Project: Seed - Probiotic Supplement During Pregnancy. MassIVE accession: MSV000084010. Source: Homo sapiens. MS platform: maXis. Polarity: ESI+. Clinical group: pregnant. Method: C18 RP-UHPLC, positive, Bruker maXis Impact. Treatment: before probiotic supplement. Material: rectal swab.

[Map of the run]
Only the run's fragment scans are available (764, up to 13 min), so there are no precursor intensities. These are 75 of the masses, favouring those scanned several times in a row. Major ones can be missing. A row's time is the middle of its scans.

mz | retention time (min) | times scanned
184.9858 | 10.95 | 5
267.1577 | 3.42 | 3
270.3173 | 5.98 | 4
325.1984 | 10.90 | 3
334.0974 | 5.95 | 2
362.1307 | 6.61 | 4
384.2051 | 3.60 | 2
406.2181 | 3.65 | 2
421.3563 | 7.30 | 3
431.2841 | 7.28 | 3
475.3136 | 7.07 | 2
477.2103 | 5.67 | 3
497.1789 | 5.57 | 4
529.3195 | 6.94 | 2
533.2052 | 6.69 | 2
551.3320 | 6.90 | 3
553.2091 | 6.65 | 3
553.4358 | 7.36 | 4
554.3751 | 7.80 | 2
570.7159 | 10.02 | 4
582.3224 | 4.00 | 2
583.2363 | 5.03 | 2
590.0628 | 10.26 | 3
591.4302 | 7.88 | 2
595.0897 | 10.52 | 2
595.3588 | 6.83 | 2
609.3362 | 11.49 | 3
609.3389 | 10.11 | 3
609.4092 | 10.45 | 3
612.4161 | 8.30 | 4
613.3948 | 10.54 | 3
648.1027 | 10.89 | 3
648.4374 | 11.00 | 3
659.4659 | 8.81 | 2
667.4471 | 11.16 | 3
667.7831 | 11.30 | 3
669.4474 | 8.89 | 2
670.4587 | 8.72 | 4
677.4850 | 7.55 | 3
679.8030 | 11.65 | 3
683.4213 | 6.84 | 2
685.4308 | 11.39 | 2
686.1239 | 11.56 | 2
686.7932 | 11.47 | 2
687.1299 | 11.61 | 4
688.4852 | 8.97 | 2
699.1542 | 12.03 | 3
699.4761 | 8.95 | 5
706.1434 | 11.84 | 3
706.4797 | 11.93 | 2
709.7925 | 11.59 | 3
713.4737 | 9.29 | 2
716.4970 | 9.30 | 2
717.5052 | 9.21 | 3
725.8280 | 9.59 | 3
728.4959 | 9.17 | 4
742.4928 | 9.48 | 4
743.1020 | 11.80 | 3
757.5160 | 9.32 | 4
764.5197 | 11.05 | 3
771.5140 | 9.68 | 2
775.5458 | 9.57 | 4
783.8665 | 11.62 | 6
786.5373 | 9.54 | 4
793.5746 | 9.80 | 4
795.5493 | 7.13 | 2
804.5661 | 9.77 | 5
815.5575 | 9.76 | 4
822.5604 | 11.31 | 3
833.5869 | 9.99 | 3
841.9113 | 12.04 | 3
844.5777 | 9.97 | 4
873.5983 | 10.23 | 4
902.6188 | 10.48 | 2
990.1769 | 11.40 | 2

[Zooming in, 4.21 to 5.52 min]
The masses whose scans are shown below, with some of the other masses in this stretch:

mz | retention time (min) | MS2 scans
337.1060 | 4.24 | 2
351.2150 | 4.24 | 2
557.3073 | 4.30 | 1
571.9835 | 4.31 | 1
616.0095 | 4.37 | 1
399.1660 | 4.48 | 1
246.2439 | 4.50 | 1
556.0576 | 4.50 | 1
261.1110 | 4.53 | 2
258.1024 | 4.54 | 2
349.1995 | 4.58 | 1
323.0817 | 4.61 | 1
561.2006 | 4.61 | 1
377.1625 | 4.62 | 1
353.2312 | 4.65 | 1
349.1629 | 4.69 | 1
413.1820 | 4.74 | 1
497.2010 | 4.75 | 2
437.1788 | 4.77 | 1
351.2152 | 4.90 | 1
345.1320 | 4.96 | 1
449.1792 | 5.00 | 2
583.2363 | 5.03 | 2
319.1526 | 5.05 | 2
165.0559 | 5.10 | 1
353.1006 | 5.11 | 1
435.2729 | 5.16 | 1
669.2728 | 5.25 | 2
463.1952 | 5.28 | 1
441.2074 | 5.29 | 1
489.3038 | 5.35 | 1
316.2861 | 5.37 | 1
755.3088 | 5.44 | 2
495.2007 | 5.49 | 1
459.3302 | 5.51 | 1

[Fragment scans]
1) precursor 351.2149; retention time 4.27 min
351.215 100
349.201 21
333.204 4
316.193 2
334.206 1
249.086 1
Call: Tentative composition C18H32NaO5+.

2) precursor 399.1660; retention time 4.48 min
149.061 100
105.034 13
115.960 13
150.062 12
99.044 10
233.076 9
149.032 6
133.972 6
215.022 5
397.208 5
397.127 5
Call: Ion C19H27O9+, likely [M+H]+ of C19H26O9; structure open. Estimated probability 0.86.
Fragment ions:
149.061 C9H9O2+
105.034 C7H5O+
99.044 C5H7O2+
Structure candidates for C19H26O9 [M+H]+, most likely first:
O=C(O)CCC(=O)OCCOCCOCCOCCOC(=O)c1ccccc1 (in silico): 0.20
not listed: 0.80

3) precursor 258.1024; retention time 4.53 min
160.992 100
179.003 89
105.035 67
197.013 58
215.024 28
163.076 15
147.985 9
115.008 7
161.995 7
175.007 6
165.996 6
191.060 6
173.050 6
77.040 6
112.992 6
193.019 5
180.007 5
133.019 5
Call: Likely metal adduct ion. Estimated probability 0.55.

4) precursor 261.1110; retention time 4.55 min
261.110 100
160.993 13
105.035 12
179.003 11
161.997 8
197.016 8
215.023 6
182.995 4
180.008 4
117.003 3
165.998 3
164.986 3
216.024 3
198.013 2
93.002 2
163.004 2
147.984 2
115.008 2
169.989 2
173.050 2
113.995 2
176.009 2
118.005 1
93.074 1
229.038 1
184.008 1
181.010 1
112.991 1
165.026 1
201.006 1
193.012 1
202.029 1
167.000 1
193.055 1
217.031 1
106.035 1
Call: Ion formula C13H18NaO4+; adduct and structure open. This ion alone may not settle the call.

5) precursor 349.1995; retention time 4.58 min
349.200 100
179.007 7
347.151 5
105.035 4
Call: Ion formula C18H30NaO5+; adduct and structure open. This ion alone may not settle the call.

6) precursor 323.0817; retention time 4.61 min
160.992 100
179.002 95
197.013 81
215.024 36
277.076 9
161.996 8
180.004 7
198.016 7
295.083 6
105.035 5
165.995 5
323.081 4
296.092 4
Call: Likely metal adduct ion. Estimated probability 0.71.

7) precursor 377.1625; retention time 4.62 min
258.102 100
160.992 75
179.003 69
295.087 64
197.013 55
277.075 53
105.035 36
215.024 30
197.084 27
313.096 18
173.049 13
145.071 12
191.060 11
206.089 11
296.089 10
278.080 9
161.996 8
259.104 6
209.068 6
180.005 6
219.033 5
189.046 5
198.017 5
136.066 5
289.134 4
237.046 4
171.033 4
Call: Likely metal adduct ion. Estimated probability 0.54.

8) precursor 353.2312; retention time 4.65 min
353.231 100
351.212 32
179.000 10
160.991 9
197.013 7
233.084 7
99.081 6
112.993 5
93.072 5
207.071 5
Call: Tentative composition C18H34NaO5+. A better scan would help confirm this.

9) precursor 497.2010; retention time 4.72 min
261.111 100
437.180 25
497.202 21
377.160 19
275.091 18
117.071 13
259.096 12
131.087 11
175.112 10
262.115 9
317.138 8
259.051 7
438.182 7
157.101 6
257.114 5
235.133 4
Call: Likely metal adduct ion. Estimated probability 0.51.

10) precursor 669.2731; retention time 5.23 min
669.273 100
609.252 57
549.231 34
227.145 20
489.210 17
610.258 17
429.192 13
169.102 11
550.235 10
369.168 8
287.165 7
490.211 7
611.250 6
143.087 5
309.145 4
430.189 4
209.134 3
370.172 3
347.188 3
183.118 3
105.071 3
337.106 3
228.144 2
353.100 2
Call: Ion C30H46NaO15+, likely [M+Na]+ of C30H46O15; structure open. A better scan would help confirm this. Estimated probability 0.70.
Fragment ions:
669.273 precursor
609.252 C28H42NaO13+ (loss of C2H4O2)
489.210 C24H34NaO9+
429.192 C22H30NaO7+
369.168 C20H26NaO5+
227.145 C16H19O+
209.134 C16H17+
183.118 C14H15+
169.102 C13H13+
143.087 C11H11+
105.071 C8H9+

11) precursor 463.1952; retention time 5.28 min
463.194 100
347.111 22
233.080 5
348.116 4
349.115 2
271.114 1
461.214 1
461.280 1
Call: Ion C22H32NaO9+, likely [M+Na]+ of C22H32O9; structure open. Estimated probability 0.88.
Fragment ions:
463.194 precursor
347.111 C16H20NaO7+
271.114 C11H20NaO6+

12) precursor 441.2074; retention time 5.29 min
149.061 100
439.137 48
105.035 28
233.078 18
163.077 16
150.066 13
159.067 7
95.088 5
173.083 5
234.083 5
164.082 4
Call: Ion C22H33O9+, likely [M+H]+ of C22H32O9; structure open. This ion alone may not settle the call. Estimated probability 0.75.
Fragment ions:
163.077 C10H11O2+
159.067 C7H11O4+
149.061 C9H9O2+
105.035 C7H5O+
95.088 C7H11+

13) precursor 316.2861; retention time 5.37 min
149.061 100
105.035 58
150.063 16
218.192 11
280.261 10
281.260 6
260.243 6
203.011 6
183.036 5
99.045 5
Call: Ion C18H38NO3+, likely [M+H]+ of C18H37NO3; structure open. Much of the strong signal is not assigned to this ion.

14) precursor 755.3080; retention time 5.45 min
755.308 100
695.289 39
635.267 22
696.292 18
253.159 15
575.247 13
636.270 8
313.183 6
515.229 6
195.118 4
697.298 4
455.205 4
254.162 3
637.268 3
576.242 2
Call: Precursor loses C2H4O2 to 695.289, C6H12O6 to 575.247. Formula candidates: C43H47O12+, score 0.32. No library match. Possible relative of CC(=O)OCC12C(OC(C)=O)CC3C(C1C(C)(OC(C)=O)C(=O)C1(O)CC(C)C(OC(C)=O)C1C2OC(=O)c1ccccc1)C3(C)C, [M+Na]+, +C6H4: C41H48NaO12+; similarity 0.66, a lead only.

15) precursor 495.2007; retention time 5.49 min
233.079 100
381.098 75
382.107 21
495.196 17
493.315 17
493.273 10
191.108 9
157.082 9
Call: Formula candidates: C26H32NaO8+, score 0.28. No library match.

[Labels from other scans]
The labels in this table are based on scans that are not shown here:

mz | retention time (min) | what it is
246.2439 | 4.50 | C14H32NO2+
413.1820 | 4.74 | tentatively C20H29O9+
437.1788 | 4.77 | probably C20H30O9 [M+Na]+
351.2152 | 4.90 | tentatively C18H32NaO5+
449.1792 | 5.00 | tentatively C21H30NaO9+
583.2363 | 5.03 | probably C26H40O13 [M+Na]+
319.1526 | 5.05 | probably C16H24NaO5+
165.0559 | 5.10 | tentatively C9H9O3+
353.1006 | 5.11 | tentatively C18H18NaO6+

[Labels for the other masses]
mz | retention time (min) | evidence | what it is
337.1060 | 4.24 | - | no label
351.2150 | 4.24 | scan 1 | tentatively C18H32NaO5+
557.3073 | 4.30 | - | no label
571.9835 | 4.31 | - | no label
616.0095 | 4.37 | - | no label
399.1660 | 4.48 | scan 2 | probably C19H26O9 [M+H]+
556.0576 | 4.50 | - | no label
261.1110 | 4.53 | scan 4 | probably C13H18NaO4+
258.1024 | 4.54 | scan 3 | probably a metal adduct ion
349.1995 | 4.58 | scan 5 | probably C18H30NaO5+
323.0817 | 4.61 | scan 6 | probably a metal adduct ion
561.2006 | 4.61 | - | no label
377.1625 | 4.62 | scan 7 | probably a metal adduct ion
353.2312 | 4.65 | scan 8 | tentatively C18H34NaO5+
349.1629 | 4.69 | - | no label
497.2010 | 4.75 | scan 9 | probably a metal adduct ion
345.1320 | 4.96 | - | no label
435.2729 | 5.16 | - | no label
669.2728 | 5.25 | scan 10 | probably C30H46O15 [M+Na]+
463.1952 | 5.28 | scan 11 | probably C22H32O9 [M+Na]+
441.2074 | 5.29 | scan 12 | probably C22H32O9 [M+H]+
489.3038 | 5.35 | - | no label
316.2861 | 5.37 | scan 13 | probably C18H37NO3 [M+H]+ (the spectrum may be mixed)
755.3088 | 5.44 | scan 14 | no label
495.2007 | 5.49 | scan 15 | no label
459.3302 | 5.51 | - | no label